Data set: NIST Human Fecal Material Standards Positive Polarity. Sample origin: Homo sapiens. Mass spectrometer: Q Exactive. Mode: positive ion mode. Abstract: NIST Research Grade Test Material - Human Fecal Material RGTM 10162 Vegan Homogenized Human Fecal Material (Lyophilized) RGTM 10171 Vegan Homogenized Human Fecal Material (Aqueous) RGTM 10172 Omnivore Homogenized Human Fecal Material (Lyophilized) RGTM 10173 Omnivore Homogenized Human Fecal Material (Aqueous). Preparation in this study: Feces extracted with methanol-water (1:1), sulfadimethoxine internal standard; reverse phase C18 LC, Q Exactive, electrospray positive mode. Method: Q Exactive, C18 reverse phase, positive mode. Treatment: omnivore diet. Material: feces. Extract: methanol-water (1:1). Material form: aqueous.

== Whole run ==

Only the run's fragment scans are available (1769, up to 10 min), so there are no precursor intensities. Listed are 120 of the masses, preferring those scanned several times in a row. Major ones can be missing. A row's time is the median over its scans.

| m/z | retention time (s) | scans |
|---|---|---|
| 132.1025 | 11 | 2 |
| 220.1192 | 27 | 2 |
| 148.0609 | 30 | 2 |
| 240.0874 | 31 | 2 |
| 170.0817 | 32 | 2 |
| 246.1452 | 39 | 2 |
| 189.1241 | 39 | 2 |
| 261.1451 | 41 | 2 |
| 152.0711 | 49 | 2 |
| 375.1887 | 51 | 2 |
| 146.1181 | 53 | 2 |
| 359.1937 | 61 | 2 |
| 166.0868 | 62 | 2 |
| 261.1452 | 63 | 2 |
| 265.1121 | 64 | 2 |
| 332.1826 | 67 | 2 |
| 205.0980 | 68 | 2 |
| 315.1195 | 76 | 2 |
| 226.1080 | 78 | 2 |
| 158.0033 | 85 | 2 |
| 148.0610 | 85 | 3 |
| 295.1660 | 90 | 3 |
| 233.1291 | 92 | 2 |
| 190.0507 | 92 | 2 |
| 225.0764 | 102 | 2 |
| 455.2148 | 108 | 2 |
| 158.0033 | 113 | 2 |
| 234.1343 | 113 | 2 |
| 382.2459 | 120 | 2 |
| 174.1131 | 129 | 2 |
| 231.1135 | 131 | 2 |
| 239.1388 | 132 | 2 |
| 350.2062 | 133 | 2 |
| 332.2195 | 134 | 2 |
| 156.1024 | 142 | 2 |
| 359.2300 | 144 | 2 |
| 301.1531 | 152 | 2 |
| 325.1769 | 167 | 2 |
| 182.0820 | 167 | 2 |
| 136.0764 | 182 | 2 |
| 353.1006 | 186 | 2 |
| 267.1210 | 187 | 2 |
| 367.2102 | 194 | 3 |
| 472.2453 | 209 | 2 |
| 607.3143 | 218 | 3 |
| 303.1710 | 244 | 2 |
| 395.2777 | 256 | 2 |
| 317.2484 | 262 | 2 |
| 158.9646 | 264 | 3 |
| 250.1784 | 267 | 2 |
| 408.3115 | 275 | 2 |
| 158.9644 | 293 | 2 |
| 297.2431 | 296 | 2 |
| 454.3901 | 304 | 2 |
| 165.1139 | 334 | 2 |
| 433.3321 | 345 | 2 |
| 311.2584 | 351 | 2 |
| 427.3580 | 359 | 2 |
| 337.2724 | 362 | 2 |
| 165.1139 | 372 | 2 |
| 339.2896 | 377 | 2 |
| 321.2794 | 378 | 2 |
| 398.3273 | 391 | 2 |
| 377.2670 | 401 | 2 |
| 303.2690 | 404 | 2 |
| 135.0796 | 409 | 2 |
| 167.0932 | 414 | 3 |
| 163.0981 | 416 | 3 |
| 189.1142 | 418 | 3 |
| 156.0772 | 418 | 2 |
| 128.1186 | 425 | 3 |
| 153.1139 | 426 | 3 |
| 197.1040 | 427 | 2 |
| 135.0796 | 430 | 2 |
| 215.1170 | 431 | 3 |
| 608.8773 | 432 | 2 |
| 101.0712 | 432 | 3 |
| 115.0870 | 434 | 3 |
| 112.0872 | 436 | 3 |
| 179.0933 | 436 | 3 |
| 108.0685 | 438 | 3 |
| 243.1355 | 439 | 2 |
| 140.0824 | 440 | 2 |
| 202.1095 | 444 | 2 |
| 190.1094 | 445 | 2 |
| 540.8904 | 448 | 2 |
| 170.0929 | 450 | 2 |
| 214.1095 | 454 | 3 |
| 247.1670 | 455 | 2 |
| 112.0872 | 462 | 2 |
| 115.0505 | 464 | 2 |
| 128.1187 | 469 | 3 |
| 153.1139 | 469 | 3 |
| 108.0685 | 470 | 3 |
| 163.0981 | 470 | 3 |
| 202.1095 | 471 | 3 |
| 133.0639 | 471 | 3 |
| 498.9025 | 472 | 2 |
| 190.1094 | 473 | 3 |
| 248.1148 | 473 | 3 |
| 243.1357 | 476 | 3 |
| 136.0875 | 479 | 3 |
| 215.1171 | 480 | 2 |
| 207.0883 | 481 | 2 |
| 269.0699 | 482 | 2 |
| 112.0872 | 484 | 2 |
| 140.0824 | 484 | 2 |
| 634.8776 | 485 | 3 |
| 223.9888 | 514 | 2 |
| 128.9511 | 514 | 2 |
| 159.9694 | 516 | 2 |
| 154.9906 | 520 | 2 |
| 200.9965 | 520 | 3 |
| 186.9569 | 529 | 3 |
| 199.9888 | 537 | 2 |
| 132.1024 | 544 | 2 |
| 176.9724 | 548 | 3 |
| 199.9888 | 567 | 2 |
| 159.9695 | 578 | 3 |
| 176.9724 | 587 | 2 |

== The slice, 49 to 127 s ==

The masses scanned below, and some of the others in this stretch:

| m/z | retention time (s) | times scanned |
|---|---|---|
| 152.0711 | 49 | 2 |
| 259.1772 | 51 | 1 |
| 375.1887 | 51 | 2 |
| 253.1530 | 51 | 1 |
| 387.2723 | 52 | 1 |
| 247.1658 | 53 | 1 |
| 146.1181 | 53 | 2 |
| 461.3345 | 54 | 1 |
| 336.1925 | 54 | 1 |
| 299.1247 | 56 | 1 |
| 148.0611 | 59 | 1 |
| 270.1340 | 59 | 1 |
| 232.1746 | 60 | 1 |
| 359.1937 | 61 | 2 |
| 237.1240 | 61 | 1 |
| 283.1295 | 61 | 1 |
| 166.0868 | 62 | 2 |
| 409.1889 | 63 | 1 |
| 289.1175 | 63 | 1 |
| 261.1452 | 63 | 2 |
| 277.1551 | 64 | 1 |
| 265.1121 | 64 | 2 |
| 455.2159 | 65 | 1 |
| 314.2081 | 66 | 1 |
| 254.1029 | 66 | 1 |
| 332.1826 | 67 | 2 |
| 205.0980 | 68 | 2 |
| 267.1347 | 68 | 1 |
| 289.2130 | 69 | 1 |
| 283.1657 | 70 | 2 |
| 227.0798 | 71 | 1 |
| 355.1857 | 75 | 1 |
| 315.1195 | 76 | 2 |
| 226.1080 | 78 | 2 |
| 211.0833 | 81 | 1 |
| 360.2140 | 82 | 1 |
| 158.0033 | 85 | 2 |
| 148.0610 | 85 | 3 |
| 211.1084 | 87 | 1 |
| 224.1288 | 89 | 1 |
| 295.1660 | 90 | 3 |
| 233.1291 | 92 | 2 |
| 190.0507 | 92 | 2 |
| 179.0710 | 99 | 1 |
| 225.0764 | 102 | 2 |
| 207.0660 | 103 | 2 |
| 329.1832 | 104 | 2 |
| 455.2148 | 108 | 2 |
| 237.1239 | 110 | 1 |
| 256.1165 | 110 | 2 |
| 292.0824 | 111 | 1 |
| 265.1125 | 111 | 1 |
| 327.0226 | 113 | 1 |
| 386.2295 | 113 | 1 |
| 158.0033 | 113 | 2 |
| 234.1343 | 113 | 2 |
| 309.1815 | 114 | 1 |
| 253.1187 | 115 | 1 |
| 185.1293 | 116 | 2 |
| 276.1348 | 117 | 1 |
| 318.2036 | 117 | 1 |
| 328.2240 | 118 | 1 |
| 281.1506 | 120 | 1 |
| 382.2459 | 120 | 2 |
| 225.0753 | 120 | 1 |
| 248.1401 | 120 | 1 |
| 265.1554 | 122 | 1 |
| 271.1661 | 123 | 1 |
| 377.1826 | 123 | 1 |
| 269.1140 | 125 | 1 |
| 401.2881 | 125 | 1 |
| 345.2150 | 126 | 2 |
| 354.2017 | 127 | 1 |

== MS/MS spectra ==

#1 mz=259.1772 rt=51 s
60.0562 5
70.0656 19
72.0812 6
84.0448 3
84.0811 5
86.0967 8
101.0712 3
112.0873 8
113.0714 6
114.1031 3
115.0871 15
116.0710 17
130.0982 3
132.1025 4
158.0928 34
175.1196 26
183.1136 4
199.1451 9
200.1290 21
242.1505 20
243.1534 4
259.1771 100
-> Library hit: Arg-C5:0; C11H22N4O3; [M+H]+; CCCCC(=O)NC(CCCNC(=N)N)C(=O)O.
Fragment ions: 70.0656 C4H8N+; 72.0812 C4H10N+; 86.0967 C5H12N+; 112.0873 C5H10N3+; 113.0714 C5H9N2O+; 114.1031 C5H12N3+; 115.0871 C5H11N2O+; 116.0710 C5H10NO2+; 130.0982 C5H12N3O+; 158.0928 C6H12N3O2+ (piece *C(CCCNC(=N)N)C(=O)O); 175.1196 C6H15N4O2+ (piece *NC(CCCNC(=N)N)C(=O)O); 199.1451 C10H19N2O2+ loss of CH4N2O; 200.1290 C10H18NO3+ (piece *CCCC(NC(=O)CCCC)C(=O)O); 242.1505 C11H20N3O3+ loss of NH3; 259.1771 precursor

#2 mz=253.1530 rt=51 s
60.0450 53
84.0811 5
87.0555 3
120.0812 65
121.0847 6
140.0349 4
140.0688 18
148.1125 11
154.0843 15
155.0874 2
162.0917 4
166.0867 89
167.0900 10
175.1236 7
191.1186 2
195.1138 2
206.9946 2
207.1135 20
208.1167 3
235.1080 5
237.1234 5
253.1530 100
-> C11H22N2NaO3+; most likely C11H22N2O3 as [M+Na]+. No structure assigned. Class: Carboxylic acids and derivatives.
Ranked candidates for C11H22N2O3 [M+Na]+: ValylIsoleucine, CCC(C)C(NC(=O)C(N)C(C)C)C(=O)O (5%); Valylleucine, CC(C)CC(NC(=O)C(N)C(C)C)C(=O)O (4%); H-Ile-Val-OH, CCC(C)C(N)C(=O)NC(C(=O)O)C(C)C (3%); Leucylvaline, CC(C)CC(N)C(=O)NC(C(=O)O)C(C)C (3%); other (85%)
Fragment ions: 60.0450 C2H6NO+; 84.0811 C5H10N+; 120.0812 C8H10N+; 140.0688 C5H11NNaO2+; 148.1125 C10H14N+; 154.0843 C6H13NNaO2+ loss of C5H9NO; 162.0917 C10H12NO+; 166.0867 C9H12NO2+; 175.1236 C11H15N2+; 253.1530 precursor

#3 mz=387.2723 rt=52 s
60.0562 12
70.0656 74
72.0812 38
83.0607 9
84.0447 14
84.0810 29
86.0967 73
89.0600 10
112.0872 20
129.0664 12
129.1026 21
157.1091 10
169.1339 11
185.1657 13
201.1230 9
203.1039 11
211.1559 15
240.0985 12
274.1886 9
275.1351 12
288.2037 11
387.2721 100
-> C17H35N6O4+; most likely C17H34N6O4 as [M+H]+. No structure assigned. Class: Polypeptides.
Fragment ions: 70.0656 C4H8N+; 72.0812 C4H10N+; 83.0607 C4H7N2+; 84.0447 C4H6NO+; 84.0810 C5H10N+; 86.0967 C5H12N+; 112.0872 C5H10N3+; 129.0664 C5H9N2O2+; 129.1026 C6H13N2O+; 157.1091 C6H13N4O+; 169.1339 C9H17N2O+; 185.1657 C10H21N2O+; 211.1559 C10H19N4O+; 274.1886 C11H24N5O3+; 288.2037 C12H26N5O3+ loss of C5H9NO; 387.2721 precursor

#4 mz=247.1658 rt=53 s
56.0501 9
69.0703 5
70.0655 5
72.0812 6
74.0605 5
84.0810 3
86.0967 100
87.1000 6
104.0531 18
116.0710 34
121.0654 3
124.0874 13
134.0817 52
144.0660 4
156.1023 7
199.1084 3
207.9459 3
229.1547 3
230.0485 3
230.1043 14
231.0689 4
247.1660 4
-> C11H23N2O4+; most likely C11H22N2O4 as [M+H]+. No structure assigned. Class: Carboxylic acids and derivatives.
Fragment ions: 56.0501 C3H6N+; 69.0703 C5H9+; 70.0655 C4H8N+; 72.0812 C4H10N+; 74.0605 C3H8NO+; 86.0967 C5H12N+; 116.0710 C5H10NO2+; 134.0817 C5H12NO3+; 156.1023 C8H14NO2+ loss of C3H9NO2; 247.1660 precursor

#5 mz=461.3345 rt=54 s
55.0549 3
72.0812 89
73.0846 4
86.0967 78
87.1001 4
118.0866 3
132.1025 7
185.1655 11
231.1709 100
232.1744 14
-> Appears at about the same time as scan 2, and the two masses fit one molecule, C11H22N2O3, as [M+Na]+ there and [2M+H]+ here. The ion is then C22H45N4O6+.
Fragment ions: 72.0812 C4H10N+; 86.0967 C5H12N+; 132.1025 C6H14NO2+; 185.1655 C10H21N2O+; 231.1709 C11H23N2O3+

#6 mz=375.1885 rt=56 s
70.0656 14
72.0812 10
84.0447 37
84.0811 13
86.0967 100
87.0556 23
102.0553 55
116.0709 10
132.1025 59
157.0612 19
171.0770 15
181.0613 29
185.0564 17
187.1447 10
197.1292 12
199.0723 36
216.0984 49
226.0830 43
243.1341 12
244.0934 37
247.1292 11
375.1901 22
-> C15H27N4O7+; most likely C15H26N4O7 as [M+H]+. No structure assigned.
Ranked candidates for C15H26N4O7 [M+H]+: Asn-Glu-Ile, CCC(C)C(NC(=O)C(CCC(=O)O)NC(=O)C(N)CC(N)=O)C(=O)O (9%); Asn-Glu-Leu, CC(C)CC(NC(=O)C(CCC(=O)O)NC(=O)C(N)CC(N)=O)C(=O)O (6%); other (85%)
Fragment ions: 70.0656 C4H8N+; 72.0812 C4H10N+; 84.0447 C4H6NO+; 84.0811 C5H10N+; 86.0967 C5H12N+; 87.0556 C3H7N2O+; 102.0553 C4H8NO2+; 116.0709 C5H10NO2+; 132.1025 C6H14NO2+; 157.0612 C6H9N2O3+; 171.0770 C7H11N2O3+; 181.0613 C8H9N2O3+; 185.0564 C7H9N2O4+; 187.1447 C9H19N2O2+; 197.1292 C10H17N2O2+; 199.0723 C8H11N2O4+; 216.0984 C8H14N3O4+; 226.0830 C9H12N3O4+; 243.1341 C11H19N2O4+; 244.0934 C9H14N3O5+; 247.1292 C10H19N2O5+; 375.1901 precursor

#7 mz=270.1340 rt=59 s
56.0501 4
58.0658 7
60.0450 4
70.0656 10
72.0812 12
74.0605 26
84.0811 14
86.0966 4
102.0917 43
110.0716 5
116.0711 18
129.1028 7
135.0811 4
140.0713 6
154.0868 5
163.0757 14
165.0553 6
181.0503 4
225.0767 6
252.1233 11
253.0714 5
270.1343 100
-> The ion is C13H20NO5+.
Fragment ions: 56.0501 C3H6N+; 58.0658 C3H8N+; 60.0450 C2H6NO+; 70.0656 C4H8N+; 72.0812 C4H10N+; 74.0605 C3H8NO+; 84.0811 C5H10N+; 86.0966 C5H12N+; 102.0917 C5H12NO+; 116.0711 C5H10NO2+; 135.0811 C9H11O+; 140.0713 C7H10NO2+; 154.0868 C8H12NO2+; 163.0757 C10H11O2+; 165.0553 C9H9O3+; 181.0503 C9H9O4+ loss of C4H11NO; 225.0767 C11H13O5+ loss of C2H7N; 252.1233 C13H18NO4+ loss of H2O; 270.1343 precursor

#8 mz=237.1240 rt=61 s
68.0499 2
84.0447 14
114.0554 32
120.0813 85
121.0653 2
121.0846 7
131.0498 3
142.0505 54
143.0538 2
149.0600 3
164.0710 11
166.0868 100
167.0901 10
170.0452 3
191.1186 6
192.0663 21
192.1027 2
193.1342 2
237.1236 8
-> Level 3: C12H16N2O3 | [M+H]+ | Ala-phe or isomer | c1ccccc1CC(NC(=O)C(C)N)C(=O)O. Compound class: Organic acids and derivatives > Carboxylic acids and derivatives.
Fragment ions: 120.0813 C8H10N+; 131.0498 C9H7O+; 149.0600 C9H9O2+ loss of C3H8N2O; 166.0868 C9H12NO2+ loss of C3H5NO; 191.1186 C11H15N2O+ loss of CH2O2; 237.1236 precursor

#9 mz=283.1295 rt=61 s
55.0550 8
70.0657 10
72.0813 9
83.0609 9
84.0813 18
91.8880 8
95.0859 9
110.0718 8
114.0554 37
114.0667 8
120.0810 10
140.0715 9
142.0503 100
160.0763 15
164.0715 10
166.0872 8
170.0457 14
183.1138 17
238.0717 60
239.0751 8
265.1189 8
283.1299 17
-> The ion is C13H19N2O5+.
Fragment ions: 55.0550 C4H7+; 70.0657 C4H8N+; 72.0813 C4H10N+; 83.0609 C4H7N2+; 84.0813 C5H10N+; 95.0859 C7H11+; 114.0554 C5H8NO2+; 120.0810 C8H10N+; 140.0715 C7H10NO2+; 142.0503 C6H8NO3+; 160.0763 C10H10NO+; 164.0715 C9H10NO2+; 166.0872 C9H12NO2+; 170.0457 C7H8NO4+; 183.1138 C9H15N2O2+; 238.0717 C11H12NO5+ loss of C2H7N; 265.1189 C13H17N2O4+ loss of H2O; 283.1299 precursor

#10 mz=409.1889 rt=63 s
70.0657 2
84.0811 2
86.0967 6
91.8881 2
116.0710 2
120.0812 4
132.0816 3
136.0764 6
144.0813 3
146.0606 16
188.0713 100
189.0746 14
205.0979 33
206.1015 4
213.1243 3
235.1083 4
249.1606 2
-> The ion is C22H25N4O4+. Class: Indoles and derivatives.
Fragment ions: 86.0967 C5H12N+; 120.0812 C8H10N+; 136.0764 C8H10NO+; 146.0606 C9H8NO+; 188.0713 C11H10NO2+; 205.0979 C11H13N2O2+

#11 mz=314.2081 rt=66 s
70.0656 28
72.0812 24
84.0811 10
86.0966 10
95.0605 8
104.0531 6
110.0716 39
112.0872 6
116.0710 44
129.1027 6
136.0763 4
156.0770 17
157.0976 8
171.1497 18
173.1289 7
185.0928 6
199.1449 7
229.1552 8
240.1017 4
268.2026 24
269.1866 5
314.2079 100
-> C15H28N3O4+; most likely C15H27N3O4 as [M+H]+. No structure assigned.
Ranked candidates for C15H27N3O4 [M+H]+: Val-Val-Pro, CC(C)C(N)C(=O)NC(C(=O)N1CCCC1C(=O)O)C(C)C (16%); other (84%)
Fragment ions: 70.0656 C4H8N+; 72.0812 C4H10N+; 84.0811 C5H10N+; 86.0966 C5H12N+; 95.0605 C5H7N2+; 110.0716 C5H8N3+; 112.0872 C5H10N3+; 116.0710 C5H10NO2+; 129.1027 C6H13N2O+; 136.0763 C8H10NO+; 156.0770 C6H10N3O2+; 157.0976 C7H13N2O2+; 171.1497 C9H19N2O+; 173.1289 C8H17N2O2+; 185.0928 C8H13N2O3+; 199.1449 C10H19N2O2+; 229.1552 C11H21N2O3+ loss of C4H7NO; 268.2026 C14H26N3O2+ loss of CH2O2; 269.1866 C14H25N2O3+ loss of CH3NO; 314.2079 precursor

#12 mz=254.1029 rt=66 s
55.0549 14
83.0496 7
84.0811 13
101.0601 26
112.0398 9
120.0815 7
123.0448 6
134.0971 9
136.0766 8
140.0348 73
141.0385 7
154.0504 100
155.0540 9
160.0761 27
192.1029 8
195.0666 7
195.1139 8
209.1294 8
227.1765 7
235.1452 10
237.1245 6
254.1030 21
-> C12H16NO5+; most likely C12H15NO5 as [M+H]+. No structure assigned.
Fragment ions: 55.0549 C4H7+; 83.0496 C5H7O+; 84.0811 C5H10N+; 101.0601 C5H9O2+; 112.0398 C5H6NO2+; 120.0815 C8H10N+; 123.0448 C7H7O2+; 134.0971 C9H12N+; 136.0766 C8H10NO+; 140.0348 C6H6NO3+; 154.0504 C7H8NO3+; 160.0761 C10H10NO+ loss of C2H6O4; 192.1029 C11H14NO2+ loss of CH2O3; 195.0666 C10H11O4+ loss of C2H5NO; 254.1030 precursor

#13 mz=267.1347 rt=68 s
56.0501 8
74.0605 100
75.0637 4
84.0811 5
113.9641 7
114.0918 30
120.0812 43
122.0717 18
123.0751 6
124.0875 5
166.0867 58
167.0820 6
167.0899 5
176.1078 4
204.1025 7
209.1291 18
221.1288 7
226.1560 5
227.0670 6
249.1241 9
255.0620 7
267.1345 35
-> Level 3: C13H18N2O4 | [M+H]+ | H-Thr-Phe-OH or isomer | CC(O)C(N)C(=O)NC(Cc1ccccc1)C(=O)O. (Organic acids and derivatives / Carboxylic acids and derivatives).
Fragment ions: 56.0501 C3H6N+; 74.0605 C3H8NO+; 84.0811 C5H10N+; 120.0812 C8H10N+; 166.0867 C9H12NO2+; 176.1078 C11H14NO+ loss of C2H5NO3; 221.1288 C12H17N2O2+ loss of CH2O2; 249.1241 C13H17N2O3+ loss of H2O; 267.1345 precursor

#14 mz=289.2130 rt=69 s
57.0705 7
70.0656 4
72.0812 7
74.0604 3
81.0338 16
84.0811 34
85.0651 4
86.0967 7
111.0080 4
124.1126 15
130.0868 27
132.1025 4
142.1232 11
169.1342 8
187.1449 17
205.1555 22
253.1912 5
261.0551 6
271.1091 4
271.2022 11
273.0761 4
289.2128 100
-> C14H29N2O4+; most likely C14H28N2O4 as [M+H]+. No structure assigned.
Fragment ions: 57.0705 C4H9+; 70.0656 C4H8N+; 72.0812 C4H10N+; 74.0604 C3H8NO+; 81.0338 C5H5O+; 84.0811 C5H10N+; 85.0651 C5H9O+; 86.0967 C5H12N+; 111.0080 C5H3O3+; 124.1126 C8H14N+; 130.0868 C6H12NO2+; 132.1025 C6H14NO2+; 142.1232 C8H16NO+; 169.1342 C9H17N2O+; 187.1449 C9H19N2O2+; 205.1555 C9H21N2O3+ loss of C5H8O; 253.1912 C14H25N2O2+ loss of 2 H2O; 271.2022 C14H27N2O3+ loss of H2O; 289.2128 precursor

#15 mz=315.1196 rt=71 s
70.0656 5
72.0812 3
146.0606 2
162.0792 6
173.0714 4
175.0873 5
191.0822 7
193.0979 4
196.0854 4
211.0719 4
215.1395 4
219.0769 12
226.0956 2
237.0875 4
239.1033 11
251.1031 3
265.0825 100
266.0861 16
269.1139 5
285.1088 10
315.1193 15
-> C13H19N2O7+; most likely C13H18N2O7 as [M+H]+. No structure assigned.
Ranked candidates for C13H18N2O7 [M+H]+: COC1=C(NC(CO)C(=O)O)C=C(CO)CC1=NCC(=O)O (in silico) (11%); other (89%)
Fragment ions: 70.0656 C4H8N+; 173.0714 C10H9N2O+; 175.0873 C10H11N2O+; 191.0822 C10H11N2O2+; 193.0979 C10H13N2O2+; 211.0719 C9H11N2O4+; 215.1395 C10H19N2O3+ loss of C3O4; 219.0769 C11H11N2O3+; 237.0875 C11H13N2O4+ loss of C2H6O3; 239.1033 C11H15N2O4+ loss of C2H4O3; 265.0825 C12H13N2O5+; 269.1139 C12H17N2O5+ loss of CH2O2; 285.1088 C12H17N2O6+ loss of CH2O; 315.1193 precursor

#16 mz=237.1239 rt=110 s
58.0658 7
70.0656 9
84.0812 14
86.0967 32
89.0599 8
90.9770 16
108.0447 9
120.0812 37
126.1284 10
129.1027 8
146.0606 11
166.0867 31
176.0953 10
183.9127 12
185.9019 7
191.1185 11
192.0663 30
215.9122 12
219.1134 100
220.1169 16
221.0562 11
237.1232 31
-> C12H17N2O3+; most likely C12H16N2O3 as [M+H]+. No structure assigned.
Fragment ions: 58.0658 C3H8N+; 70.0656 C4H8N+; 84.0812 C5H10N+; 86.0967 C5H12N+; 108.0447 C6H6NO+; 120.0812 C8H10N+; 129.1027 C6H13N2O+; 146.0606 C9H8NO+ loss of C3H9NO2; 166.0867 C9H12NO2+ loss of C3H5NO; 191.1185 C11H15N2O+ loss of CH2O2; 192.0663 C10H10NO3+ loss of C2H7N; 219.1134 C12H15N2O2+ loss of H2O; 237.1232 precursor

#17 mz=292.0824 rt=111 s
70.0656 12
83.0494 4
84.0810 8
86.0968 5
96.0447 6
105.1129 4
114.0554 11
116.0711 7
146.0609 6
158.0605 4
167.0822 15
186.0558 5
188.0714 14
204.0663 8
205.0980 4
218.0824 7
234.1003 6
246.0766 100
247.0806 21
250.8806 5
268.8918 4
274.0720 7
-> C14H14NO6+; most likely C14H13NO6 as [M+H]+. No structure assigned.
Fragment ions: 70.0656 C4H8N+; 96.0447 C5H6NO+; 114.0554 C5H8NO2+; 146.0609 C9H8NO+; 158.0605 C10H8NO+; 186.0558 C11H8NO2+; 188.0714 C11H10NO2+; 204.0663 C11H10NO3+ loss of C3H4O3; 218.0824 C12H12NO3+ loss of C2H2O3; 246.0766 C13H12NO4+ loss of CH2O2; 274.0720 C14H12NO5+ loss of H2O

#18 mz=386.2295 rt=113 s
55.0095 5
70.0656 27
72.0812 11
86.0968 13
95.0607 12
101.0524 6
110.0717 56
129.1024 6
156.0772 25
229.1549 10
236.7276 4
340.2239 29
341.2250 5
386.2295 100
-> Best ion formula, uncertain: C18H32N3O6+.
Fragment ions: 70.0656 C4H8N+; 72.0812 C4H10N+; 86.0968 C5H12N+; 95.0607 C5H7N2+; 110.0717 C5H8N3+; 129.1024 C6H13N2O+; 156.0772 C6H10N3O2+; 229.1549 C11H21N2O3+; 340.2239 C17H30N3O4+ loss of CH2O2; 386.2295 precursor

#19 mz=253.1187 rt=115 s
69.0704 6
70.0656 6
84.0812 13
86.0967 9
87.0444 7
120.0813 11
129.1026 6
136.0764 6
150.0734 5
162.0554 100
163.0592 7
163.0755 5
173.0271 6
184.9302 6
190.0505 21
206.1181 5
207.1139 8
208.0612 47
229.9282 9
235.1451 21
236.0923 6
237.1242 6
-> The ion is C12H17N2O4+.
Fragment ions: 69.0704 C5H9+; 70.0656 C4H8N+; 84.0812 C5H10N+; 86.0967 C5H12N+; 87.0444 C4H7O2+; 120.0813 C8H10N+; 129.1026 C6H13N2O+; 136.0764 C8H10NO+; 162.0554 C9H8NO2+ loss of C3H9NO2; 163.0755 C10H11O2+ loss of C2H6N2O2; 190.0505 C10H8NO3+; 207.1139 C11H15N2O2+ loss of CH2O2; 208.0612 C10H10NO4+ loss of C2H7N; 236.0923 C12H14NO4+ loss of NH3

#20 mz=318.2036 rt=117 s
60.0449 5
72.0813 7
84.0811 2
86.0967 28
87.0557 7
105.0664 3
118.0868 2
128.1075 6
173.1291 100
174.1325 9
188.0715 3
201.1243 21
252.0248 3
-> C14H28N3O5+; most likely C14H27N3O5 as [M+H]+. No structure assigned. Class: Carboxylic acids and derivatives.
Ranked candidates for C14H27N3O5 [M+H]+: Ser-Ile-Val, CCC(C)C(NC(=O)C(N)CO)C(=O)NC(C(=O)O)C(C)C (35%); Ser-Leu-Val, CC(C)CC(NC(=O)C(N)CO)C(=O)NC(C(=O)O)C(C)C (11%); other (54%)
Fragment ions: 60.0449 C2H6NO+; 72.0813 C4H10N+; 86.0967 C5H12N+; 87.0557 C3H7N2O+; 128.1075 C7H14NO+; 173.1291 C8H17N2O2+; 201.1243 C9H17N2O3+

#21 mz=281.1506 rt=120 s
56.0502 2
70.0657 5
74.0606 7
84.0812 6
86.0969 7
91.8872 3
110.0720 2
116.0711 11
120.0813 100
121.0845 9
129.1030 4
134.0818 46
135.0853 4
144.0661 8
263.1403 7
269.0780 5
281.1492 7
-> C14H21N2O4+; most likely C14H20N2O4 as [M+H]+. No structure assigned. Class: Carboxylic acids and derivatives.
Ranked candidates for C14H20N2O4 [M+H]+: COC(=O)C(NC(=O)C(N)Cc1ccccc1)C(C)O (in silico) (21%); other (79%)
Fragment ions: 70.0657 C4H8N+; 74.0606 C3H8NO+; 84.0812 C5H10N+; 86.0969 C5H12N+; 116.0711 C5H10NO2+; 120.0813 C8H10N+; 134.0818 C5H12NO3+; 144.0661 C6H10NO3+; 263.1403 C14H19N2O3+ loss of H2O; 281.1492 precursor

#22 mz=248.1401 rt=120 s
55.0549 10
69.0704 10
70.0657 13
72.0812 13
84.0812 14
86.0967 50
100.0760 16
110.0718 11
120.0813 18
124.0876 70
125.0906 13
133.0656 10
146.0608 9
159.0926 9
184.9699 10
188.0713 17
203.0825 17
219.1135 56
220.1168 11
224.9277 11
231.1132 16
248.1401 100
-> Best ion formula, uncertain: C13H18N3O2+.
Fragment ions: 55.0549 C4H7+; 69.0704 C5H9+; 70.0657 C4H8N+; 72.0812 C4H10N+; 84.0812 C5H10N+; 86.0967 C5H12N+; 100.0760 C5H10NO+; 110.0718 C5H8N3+; 120.0813 C8H10N+; 124.0876 C6H10N3+; 133.0656 C9H9O+; 146.0608 C9H8NO+; 159.0926 C10H11N2+ loss of C3H7NO2; 188.0713 C11H10NO2+ loss of C2H8N2; 203.0825 C11H11N2O2+ loss of C2H7N; 219.1135 C12H15N2O2+ loss of CH3N; 231.1132 C13H15N2O2+ loss of NH3; 248.1401 precursor

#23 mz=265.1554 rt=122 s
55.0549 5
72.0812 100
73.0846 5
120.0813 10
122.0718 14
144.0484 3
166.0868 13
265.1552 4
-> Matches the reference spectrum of Valylphenylalanine. Formula C14H20N2O3, ion [M+H]+, structure C(=O)(NC(Cc1ccccc1)C(=O)O)C(N)C(C)C. (Organic acids and derivatives / Carboxylic acids and derivatives).
Fragment ions: 55.0549 C4H7+; 72.0812 C4H10N+ valine immonium; 120.0813 C8H10N+ phenylalanine immonium; 166.0868 C9H12NO2+ (piece *NC(Cc1ccccc1)C(=O)O); 265.1552 precursor

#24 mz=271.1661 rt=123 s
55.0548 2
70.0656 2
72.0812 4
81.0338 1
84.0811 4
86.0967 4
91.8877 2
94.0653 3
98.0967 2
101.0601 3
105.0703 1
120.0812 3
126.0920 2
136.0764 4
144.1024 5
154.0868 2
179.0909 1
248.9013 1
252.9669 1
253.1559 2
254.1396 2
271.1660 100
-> Best ion formula, uncertain: C13H23N2O4+.
Fragment ions: 55.0548 C4H7+; 70.0656 C4H8N+; 72.0812 C4H10N+; 81.0338 C5H5O+; 84.0811 C5H10N+; 86.0967 C5H12N+; 94.0653 C6H8N+; 98.0967 C6H12N+; 101.0601 C5H9O2+; 105.0703 C8H9+; 120.0812 C8H10N+; 126.0920 C7H12NO+; 136.0764 C8H10NO+; 144.1024 C7H14NO2+; 154.0868 C8H12NO2+; 253.1559 C13H21N2O3+ loss of H2O; 254.1396 C13H20NO4+ loss of NH3; 271.1660 precursor

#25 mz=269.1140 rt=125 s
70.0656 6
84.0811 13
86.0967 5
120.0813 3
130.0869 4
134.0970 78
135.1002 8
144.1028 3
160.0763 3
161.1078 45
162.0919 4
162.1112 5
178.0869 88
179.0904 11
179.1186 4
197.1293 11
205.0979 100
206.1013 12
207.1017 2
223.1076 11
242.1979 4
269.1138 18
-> C12H17N2O5+; most likely C12H16N2O5 as [M+H]+. No structure assigned. Class: Carboxylic acids and derivatives.
Ranked candidates for C12H16N2O5 [M+H]+: NC(CCCCn1c(C=O)ccc1C(=O)O)C(=O)O (in silico) (18%); other (82%)
Fragment ions: 70.0656 C4H8N+; 84.0811 C5H10N+; 86.0967 C5H12N+; 130.0869 C6H12NO2+; 134.0970 C9H12N+; 161.1078 C10H13N2+; 178.0869 C10H12NO2+ loss of C2H5NO3; 197.1293 C10H17N2O2+ loss of C2O3; 205.0979 C11H13N2O2+ loss of CH2O2 + H2O; 223.1076 C11H15N2O3+ loss of CH2O2; 269.1138 precursor

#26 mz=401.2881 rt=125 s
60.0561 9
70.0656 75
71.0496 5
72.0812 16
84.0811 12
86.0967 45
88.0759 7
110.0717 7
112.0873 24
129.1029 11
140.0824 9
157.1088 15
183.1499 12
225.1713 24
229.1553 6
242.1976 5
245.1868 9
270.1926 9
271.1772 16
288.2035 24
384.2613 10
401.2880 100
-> C18H37N6O4+; most likely C18H36N6O4 as [M+H]+. No structure assigned.
Ranked candidates for C18H36N6O4 [M+H]+: Arg-Ile-Ile, CCC(C)C(NC(=O)C(NC(=O)C(N)CCCN=C(N)N)C(C)CC)C(=O)O (8%); Arg-Ile-Leu, CCC(C)C(NC(=O)C(N)CCCN=C(N)N)C(=O)NC(CC(C)C)C(=O)O (4%); Arg-Leu-Ile, CCC(C)C(NC(=O)C(CC(C)C)NC(=O)C(N)CCCN=C(N)N)C(=O)O (4%); other (84%)
Fragment ions: 70.0656 C4H8N+; 71.0496 C4H7O+; 72.0812 C4H10N+; 84.0811 C5H10N+; 86.0967 C5H12N+; 88.0759 C4H10NO+; 110.0717 C5H8N3+; 112.0873 C5H10N3+; 129.1029 C6H13N2O+; 140.0824 C6H10N3O+; 157.1088 C6H13N4O+; 183.1499 C10H19N2O+; 225.1713 C11H21N4O+; 229.1553 C11H21N2O3+; 242.1976 C11H24N5O+; 245.1868 C12H25N2O3+; 270.1926 C12H24N5O2+; 271.1772 C12H23N4O3+; 288.2035 C12H26N5O3+; 384.2613 C18H34N5O4+ loss of NH3; 401.2880 precursor

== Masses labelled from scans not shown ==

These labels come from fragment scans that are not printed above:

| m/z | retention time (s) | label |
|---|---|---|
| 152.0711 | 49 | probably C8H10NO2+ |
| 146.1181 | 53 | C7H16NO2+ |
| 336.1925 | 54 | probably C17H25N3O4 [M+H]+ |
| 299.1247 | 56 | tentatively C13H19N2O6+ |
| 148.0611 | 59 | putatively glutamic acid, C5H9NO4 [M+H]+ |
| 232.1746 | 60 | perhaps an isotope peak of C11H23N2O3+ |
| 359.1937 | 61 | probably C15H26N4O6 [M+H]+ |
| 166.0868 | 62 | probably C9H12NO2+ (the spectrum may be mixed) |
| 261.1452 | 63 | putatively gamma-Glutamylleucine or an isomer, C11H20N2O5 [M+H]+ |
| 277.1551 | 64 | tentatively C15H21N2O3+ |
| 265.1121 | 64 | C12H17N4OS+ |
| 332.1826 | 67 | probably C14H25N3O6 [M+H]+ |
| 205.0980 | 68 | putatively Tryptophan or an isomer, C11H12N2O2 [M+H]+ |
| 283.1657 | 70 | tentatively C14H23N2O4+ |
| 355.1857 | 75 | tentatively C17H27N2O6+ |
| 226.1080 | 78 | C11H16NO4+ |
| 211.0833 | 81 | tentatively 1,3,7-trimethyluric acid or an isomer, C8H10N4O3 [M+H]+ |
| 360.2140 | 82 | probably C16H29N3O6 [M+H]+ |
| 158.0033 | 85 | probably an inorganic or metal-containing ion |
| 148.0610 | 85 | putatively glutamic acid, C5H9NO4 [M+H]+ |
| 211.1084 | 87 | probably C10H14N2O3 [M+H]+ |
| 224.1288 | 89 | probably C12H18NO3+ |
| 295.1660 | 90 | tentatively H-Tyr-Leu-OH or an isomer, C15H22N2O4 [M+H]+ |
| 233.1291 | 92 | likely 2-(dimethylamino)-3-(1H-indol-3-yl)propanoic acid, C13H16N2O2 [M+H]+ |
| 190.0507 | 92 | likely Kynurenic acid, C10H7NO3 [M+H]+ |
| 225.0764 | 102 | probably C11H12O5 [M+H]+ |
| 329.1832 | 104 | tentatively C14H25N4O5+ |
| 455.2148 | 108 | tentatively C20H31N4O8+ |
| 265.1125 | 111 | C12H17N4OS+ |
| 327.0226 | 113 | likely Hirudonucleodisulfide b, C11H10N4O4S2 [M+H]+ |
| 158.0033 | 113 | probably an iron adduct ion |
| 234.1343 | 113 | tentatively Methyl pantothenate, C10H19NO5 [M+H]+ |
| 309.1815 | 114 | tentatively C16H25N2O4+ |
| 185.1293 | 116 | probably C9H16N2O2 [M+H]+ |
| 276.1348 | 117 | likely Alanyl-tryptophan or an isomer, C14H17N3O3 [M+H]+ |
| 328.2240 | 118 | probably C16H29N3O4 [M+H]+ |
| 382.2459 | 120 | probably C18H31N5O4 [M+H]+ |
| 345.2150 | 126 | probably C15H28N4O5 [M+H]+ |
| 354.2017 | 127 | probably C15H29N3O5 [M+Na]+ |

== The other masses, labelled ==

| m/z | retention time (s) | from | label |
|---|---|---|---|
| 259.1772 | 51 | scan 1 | putatively Arg-C5:0, C11H22N4O3 [M+H]+ |
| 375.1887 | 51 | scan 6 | probably C15H26N4O7 [M+H]+ |
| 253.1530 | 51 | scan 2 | probably C11H22N2O3 [M+Na]+ |
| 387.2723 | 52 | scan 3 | probably C17H34N6O4 [M+H]+ |
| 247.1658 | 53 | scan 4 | probably C11H22N2O4 [M+H]+ |
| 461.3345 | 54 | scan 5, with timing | probably [2M+H]+ of the molecule that gives 253.1530 (C11H22N2O3) |
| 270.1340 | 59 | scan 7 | C13H20NO5+ |
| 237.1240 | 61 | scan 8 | tentatively Ala-phe or an isomer, C12H16N2O3 [M+H]+ |
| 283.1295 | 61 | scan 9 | C13H19N2O5+ |
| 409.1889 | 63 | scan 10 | C22H25N4O4+ |
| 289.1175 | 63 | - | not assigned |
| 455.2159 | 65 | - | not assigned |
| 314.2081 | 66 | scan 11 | probably C15H27N3O4 [M+H]+ |
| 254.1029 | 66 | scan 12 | probably C12H15NO5 [M+H]+ |
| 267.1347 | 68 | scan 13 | tentatively H-Thr-Phe-OH or an isomer, C13H18N2O4 [M+H]+ |
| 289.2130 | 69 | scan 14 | probably C14H28N2O4 [M+H]+ |
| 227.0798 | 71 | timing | probably [M+Na]+ of the molecule that gives 205.0980 (putatively Tryptophan or an isomer) |
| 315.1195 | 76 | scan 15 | probably C13H18N2O7 [M+H]+ |
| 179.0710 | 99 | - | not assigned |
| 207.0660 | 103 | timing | probably [M+H-H2O]+ of the molecule that gives 225.0764 (C11H12O5) |
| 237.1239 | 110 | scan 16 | probably C12H16N2O3 [M+H]+ |
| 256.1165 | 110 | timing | probably [M+Na]+ of the molecule that gives 234.1343 (tentatively Methyl pantothenate) |
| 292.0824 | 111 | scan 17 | probably C14H13NO6 [M+H]+ |
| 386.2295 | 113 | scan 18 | tentatively C18H32N3O6+ |
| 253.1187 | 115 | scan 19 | C12H17N2O4+ |
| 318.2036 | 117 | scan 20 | probably C14H27N3O5 [M+H]+ |
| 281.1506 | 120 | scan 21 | probably C14H20N2O4 [M+H]+ |
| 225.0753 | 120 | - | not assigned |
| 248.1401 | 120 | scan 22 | tentatively C13H18N3O2+ |
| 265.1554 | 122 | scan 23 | putatively Valylphenylalanine, C14H20N2O3 [M+H]+ |
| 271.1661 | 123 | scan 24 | tentatively C13H23N2O4+ |
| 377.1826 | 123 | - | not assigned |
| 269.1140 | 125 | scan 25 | probably C12H16N2O5 [M+H]+ |
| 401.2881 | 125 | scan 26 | probably C18H36N6O4 [M+H]+ |

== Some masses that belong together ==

- At 51 s, 2 masses probably come from one molecule, C11H22N2O3: 253.1530 [M+Na]+ and 461.3345 [2M+H]+.
- At 68 s, 2 masses probably come from one molecule, putatively Tryptophan or an isomer (C11H12N2O2): 205.0980 [M+H]+ and 227.0798 [M+Na]+.
- At 102 s, 2 masses probably come from one molecule, C11H12O5: 225.0764 [M+H]+ and 207.0660 [M+H-H2O]+.
- At 113 s, 2 masses probably come from one molecule, tentatively Methyl pantothenate (C10H19NO5): 234.1343 [M+H]+ and 256.1165 [M+Na]+.